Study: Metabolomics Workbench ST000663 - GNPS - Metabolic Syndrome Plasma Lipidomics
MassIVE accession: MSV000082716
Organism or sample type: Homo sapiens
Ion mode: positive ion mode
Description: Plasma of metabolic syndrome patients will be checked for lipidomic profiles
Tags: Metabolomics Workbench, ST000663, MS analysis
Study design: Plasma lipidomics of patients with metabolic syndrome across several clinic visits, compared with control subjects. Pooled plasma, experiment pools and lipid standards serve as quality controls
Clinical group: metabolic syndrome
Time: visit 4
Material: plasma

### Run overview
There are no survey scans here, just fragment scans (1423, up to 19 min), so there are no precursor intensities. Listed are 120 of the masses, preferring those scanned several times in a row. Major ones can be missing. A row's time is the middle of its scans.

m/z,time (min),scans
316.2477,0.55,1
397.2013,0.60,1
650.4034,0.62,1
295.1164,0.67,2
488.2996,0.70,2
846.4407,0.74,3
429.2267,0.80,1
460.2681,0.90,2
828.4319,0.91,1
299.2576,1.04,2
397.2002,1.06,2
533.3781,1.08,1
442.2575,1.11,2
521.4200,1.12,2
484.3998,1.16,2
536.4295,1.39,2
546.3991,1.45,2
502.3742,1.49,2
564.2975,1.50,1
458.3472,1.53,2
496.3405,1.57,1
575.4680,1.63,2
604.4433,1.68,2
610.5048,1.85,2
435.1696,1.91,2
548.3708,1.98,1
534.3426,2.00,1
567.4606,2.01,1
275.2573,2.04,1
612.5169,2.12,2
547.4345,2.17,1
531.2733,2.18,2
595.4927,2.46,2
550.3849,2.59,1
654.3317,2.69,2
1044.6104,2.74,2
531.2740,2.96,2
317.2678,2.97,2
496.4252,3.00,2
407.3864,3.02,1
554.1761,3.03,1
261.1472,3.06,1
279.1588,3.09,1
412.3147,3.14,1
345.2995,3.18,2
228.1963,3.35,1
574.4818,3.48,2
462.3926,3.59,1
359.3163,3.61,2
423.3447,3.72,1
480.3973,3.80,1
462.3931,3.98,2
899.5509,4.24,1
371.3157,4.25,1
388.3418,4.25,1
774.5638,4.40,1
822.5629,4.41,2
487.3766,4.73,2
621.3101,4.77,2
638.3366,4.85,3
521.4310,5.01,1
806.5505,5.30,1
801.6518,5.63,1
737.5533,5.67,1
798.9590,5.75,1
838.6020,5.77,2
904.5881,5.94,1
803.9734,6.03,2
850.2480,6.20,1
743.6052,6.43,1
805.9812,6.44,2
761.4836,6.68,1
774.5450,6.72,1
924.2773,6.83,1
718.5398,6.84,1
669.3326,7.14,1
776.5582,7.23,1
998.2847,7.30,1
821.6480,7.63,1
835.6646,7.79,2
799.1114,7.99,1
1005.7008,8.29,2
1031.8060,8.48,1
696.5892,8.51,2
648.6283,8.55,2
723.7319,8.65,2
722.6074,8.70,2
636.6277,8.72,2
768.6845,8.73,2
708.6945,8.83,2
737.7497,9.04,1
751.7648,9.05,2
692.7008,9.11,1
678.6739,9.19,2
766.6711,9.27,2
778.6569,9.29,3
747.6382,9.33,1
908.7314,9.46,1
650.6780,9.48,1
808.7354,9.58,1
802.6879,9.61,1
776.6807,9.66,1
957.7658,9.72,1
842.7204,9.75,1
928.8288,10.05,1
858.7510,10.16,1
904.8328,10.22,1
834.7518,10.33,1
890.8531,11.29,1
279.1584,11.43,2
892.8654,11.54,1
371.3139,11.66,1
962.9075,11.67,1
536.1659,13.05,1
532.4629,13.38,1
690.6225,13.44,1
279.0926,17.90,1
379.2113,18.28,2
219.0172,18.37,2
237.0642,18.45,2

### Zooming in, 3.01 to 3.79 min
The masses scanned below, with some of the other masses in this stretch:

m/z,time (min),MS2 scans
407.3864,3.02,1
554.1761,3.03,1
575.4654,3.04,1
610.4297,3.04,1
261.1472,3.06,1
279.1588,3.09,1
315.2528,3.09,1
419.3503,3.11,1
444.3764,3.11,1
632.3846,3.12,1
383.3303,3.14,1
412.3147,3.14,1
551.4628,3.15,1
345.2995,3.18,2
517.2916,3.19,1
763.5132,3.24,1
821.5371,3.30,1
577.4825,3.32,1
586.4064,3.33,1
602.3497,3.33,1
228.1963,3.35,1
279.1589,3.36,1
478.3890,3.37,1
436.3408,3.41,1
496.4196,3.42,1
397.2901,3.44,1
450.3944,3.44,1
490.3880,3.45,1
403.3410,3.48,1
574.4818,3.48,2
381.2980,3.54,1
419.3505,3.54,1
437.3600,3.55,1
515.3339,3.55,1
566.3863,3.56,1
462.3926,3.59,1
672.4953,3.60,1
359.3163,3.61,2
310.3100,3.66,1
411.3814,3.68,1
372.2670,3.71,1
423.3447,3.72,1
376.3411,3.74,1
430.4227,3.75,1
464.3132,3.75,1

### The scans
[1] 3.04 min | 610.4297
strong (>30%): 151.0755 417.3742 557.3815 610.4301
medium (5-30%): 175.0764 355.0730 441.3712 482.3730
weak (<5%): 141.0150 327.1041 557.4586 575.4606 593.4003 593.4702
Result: C34H60NO8+; most likely C34H56O8 as [M+NH4]+. No structure assigned. Confidence 0.99. Likely class: Prenol lipids.
Peak formulas, by exact mass:
- 610.4301 C34H60NO8+ (precursor)
- 557.3815 C34H53O6+
- 482.3730 C32H50O3+•
- 441.3712 C30H49O2+
- 417.3742 C28H49O2+
- 175.0764 C11H11O2+
- 151.0755 C9H11O2+
Possible structures for C34H56O8 [M+NH4]+ (probability):
- Cc1c(OC2OC(C(=O)O)C(O)C(O)C2O)cc2c(c1C)OC(C)(CCCC(C)CCCC(C)CCCC(C)C)CC2 (in silico) (19%)
- something else (81%)

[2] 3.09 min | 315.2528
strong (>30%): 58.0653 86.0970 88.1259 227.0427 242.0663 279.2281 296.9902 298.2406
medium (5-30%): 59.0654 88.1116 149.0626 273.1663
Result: By mass alone: 88.1116 C5H14N+, 86.0970 C5H12N+, 58.0653 C3H8N+. Possible markers: 86.0970 (leucine or isoleucine immonium). No formula scored well. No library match.

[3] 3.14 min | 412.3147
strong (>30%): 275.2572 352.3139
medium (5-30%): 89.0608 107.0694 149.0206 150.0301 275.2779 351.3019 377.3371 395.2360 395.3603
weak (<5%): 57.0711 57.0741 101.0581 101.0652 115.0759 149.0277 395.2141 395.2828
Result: By mass alone: 107.0694 C4H11O3+, 89.0608 C4H9O2+. No formula scored well. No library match.

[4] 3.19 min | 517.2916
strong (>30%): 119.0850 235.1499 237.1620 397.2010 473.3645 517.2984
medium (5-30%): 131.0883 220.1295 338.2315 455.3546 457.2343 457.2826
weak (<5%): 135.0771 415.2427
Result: By mass alone: 119.0850 C9H11+. Ranked ion formulas (unconfirmed): C26H46O8P+ 0.35. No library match.

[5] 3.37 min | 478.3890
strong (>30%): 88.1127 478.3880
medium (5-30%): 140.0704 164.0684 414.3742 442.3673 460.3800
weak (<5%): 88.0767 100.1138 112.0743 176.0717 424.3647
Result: Ion formula C29H52NO4+; adduct and structure open. Confidence 0.99. Likely class: Steroids and steroid derivatives.
Peak formulas, by exact mass:
- 478.3880 C29H52NO4+ (precursor)
- 460.3800 C29H50NO3+
- 442.3673 C29H48NO2+
- 414.3742 C28H48NO+
- 176.0717 C10H10NO2+
- 140.0704 C7H10NO2+
- 88.1127 C5H14N+
- 88.0767 C4H10NO+

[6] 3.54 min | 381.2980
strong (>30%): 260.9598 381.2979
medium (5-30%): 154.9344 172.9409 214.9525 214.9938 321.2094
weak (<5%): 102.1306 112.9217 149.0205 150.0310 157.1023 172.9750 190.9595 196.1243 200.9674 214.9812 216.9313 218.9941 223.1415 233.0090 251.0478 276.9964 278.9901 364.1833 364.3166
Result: Tentative composition C21H42NaO4+. Another ion of the same compound would help confirm this.

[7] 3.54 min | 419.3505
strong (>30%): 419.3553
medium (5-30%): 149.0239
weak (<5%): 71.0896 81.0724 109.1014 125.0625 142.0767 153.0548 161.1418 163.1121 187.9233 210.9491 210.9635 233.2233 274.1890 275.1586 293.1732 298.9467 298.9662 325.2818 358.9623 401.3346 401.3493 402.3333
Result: Tentative composition C27H47O3+.

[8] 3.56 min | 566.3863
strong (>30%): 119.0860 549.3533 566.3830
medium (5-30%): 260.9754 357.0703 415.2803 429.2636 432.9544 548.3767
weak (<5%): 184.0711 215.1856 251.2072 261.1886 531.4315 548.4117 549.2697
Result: Neutral losses: H2O to 548.3767. By mass alone: 119.0860 C9H11+. No formula scored well. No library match.

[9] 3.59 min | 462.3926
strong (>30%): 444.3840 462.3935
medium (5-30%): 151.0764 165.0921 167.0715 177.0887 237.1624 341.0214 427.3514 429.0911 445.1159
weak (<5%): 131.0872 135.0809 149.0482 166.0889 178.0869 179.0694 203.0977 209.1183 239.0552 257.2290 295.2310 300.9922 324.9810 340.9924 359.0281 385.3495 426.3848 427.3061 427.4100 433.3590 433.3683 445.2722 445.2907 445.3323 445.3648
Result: Tentative composition C29H52NO3+. A better scan would help confirm this. Confidence 0.82.
Peak formulas, by exact mass:
- 462.3935 C29H52NO3+ (precursor)
- 444.3840 C29H50NO2+
- 237.1624 C18H21+
- 209.1183 C12H17O3+
- 178.0869 C10H12NO2+
- 167.0715 C9H11O3+
- 165.0921 C10H13O2+
- 151.0764 C9H11O2+
- 135.0809 C9H11O+

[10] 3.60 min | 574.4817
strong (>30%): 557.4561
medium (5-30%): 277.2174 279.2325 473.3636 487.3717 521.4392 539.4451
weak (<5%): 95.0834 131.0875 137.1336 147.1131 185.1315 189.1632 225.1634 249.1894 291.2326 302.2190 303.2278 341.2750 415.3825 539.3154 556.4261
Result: Ion formula C36H64NO4+; adduct and structure open. Confidence 0.99.
Peak formulas, by exact mass:
- 557.4561 C36H61O4+
- 539.4451 C36H59O3+
- 521.4392 C36H57O2+
- 473.3636 C30H49O4+
- 279.2325 C18H31O2+
- 277.2174 C18H29O2+

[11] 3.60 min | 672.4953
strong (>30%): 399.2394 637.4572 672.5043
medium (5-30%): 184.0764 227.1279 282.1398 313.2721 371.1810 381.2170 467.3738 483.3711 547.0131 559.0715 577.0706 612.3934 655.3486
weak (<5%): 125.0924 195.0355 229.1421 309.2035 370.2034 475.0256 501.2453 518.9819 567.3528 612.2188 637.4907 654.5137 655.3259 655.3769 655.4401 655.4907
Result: Neutral losses: H2O + NH3 to 637.4572. Ranked ion formulas (unconfirmed): C37H71NO7P+ 0.43. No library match.

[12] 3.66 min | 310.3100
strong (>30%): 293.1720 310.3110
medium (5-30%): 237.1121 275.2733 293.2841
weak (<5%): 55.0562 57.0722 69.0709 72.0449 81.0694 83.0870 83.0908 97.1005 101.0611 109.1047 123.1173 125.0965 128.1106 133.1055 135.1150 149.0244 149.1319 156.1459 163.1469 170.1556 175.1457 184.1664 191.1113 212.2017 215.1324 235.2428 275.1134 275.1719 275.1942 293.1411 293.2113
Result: Tentative composition C20H40NO+. A better scan would help confirm this.

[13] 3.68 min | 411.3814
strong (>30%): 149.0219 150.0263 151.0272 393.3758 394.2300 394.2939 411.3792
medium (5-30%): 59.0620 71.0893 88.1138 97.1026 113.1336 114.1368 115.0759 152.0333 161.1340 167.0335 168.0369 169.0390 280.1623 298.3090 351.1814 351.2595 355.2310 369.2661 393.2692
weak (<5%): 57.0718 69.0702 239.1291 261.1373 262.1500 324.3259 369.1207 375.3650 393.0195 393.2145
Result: By mass alone: 115.0759 C6H11O2+, 113.1336 C8H17+. No formula scored well. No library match.

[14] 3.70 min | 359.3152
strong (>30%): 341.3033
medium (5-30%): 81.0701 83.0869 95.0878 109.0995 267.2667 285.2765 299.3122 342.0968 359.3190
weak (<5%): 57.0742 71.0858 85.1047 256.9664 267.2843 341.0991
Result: C21H43O4+; most likely C21H42O4 as [M+H]+. No structure assigned. A better scan would help confirm this. Confidence 0.75.
Peak formulas, by exact mass:
- 359.3190 C21H43O4+ (precursor)
- 341.3033 C21H41O3+
- 267.2667 C18H35O+
- 81.0701 C6H9+

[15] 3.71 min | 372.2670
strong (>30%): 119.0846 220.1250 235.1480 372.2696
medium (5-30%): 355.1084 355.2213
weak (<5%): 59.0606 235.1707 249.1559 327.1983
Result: Ranked ion formulas (unconfirmed): C27H34N+ 0.79. If C27H34N+: fragments: 235.1480 C18H19+, 119.0846 C9H11+. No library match.

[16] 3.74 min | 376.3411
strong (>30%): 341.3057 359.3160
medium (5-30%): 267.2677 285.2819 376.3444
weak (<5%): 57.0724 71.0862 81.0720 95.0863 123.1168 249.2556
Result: C21H46NO4+; most likely C21H42O4 as [M+NH4]+. No structure assigned. Confidence 1.00.
Peak formulas, by exact mass:
- 376.3444 C21H46NO4+ (precursor)
- 359.3160 C21H43O4+
- 341.3057 C21H41O3+
- 267.2677 C18H35O+

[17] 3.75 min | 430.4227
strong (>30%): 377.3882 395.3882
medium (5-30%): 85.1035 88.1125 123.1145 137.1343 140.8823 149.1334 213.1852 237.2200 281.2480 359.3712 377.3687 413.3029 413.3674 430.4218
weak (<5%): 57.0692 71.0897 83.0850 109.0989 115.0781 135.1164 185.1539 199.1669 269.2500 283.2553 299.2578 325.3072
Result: C26H56NO3+; most likely C26H52O3 as [M+NH4]+. No structure assigned. A better scan would help confirm this. Confidence 0.88.
Peak formulas, by exact mass:
- 430.4218 C26H56NO3+ (precursor)
- 395.3882 C26H51O2+
- 213.1852 C13H25O2+
- 149.1334 C11H17+
Possible structures for C26H52O3 [M+NH4]+ (probability):
- 16-hydroxyhexacosanoic acid, CCCCCCCCCCC(O)CCCCCCCCCCCCCCC(=O)O (4%)
- 17-hydroxyhexacosanoic acid, CCCCCCCCCC(O)CCCCCCCCCCCCCCCC(=O)O (4%)
- 15-hydroxyhexacosanoic acid, CCCCCCCCCCCC(O)CCCCCCCCCCCCCC(=O)O (4%)
- 14-hydroxyhexacosanoic acid, CCCCCCCCCCCCC(O)CCCCCCCCCCCCC(=O)O (3%)
- 20-hydroxyhexacosanoic acid, CCCCCCC(O)CCCCCCCCCCCCCCCCCCC(=O)O (3%)
- something else (82%)

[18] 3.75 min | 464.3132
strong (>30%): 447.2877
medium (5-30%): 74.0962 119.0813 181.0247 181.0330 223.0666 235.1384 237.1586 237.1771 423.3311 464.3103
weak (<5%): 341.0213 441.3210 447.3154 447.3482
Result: Tentative composition C23H47NO6P+. The call may need more than this one scan. Confidence 0.55.
Peak formulas, by exact mass:
- 464.3103 C23H47NO6P+ (precursor)
- 447.2877 C23H44O6P+
- 74.0962 C4H12N+

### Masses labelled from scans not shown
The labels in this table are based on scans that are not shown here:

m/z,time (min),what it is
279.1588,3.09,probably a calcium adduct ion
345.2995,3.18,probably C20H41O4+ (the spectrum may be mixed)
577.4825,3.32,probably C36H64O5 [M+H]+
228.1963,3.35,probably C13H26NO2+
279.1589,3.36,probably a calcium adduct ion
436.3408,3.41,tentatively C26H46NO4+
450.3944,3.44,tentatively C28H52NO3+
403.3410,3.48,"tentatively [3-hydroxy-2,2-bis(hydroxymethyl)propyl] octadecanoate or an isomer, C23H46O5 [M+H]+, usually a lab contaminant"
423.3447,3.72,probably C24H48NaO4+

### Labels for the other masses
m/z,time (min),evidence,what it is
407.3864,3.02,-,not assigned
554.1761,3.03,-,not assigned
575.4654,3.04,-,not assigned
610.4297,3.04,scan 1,probably C34H56O8 [M+NH4]+
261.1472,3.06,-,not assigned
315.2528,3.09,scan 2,not assigned
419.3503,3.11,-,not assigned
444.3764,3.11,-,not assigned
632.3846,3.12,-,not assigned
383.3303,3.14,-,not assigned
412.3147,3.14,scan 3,not assigned
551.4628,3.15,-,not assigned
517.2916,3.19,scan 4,not assigned
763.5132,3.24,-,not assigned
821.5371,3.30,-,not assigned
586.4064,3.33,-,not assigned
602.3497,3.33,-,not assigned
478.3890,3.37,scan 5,C29H52NO4+
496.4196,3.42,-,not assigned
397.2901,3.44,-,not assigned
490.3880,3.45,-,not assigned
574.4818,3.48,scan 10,C36H64NO4+
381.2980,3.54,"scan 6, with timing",probably [M+Na]+ of the molecule that gives 359.3163 (C21H42O4)
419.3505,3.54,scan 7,tentatively C27H47O3+
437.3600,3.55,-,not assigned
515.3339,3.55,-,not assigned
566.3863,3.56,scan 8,not assigned
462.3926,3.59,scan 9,tentatively C29H52NO3+
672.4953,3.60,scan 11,not assigned
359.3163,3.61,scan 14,probably C21H42O4 [M+H]+
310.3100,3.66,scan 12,tentatively C20H40NO+
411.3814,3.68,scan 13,not assigned
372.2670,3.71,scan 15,not assigned
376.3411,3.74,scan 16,probably C21H42O4 [M+NH4]+
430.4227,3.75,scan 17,probably C26H52O3 [M+NH4]+
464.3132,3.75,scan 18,tentatively C23H47NO6P+

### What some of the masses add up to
- At 3.61 min, 2 masses probably come from one molecule, C21H42O4: 359.3163 [M+H]+ and 381.2980 [M+Na]+.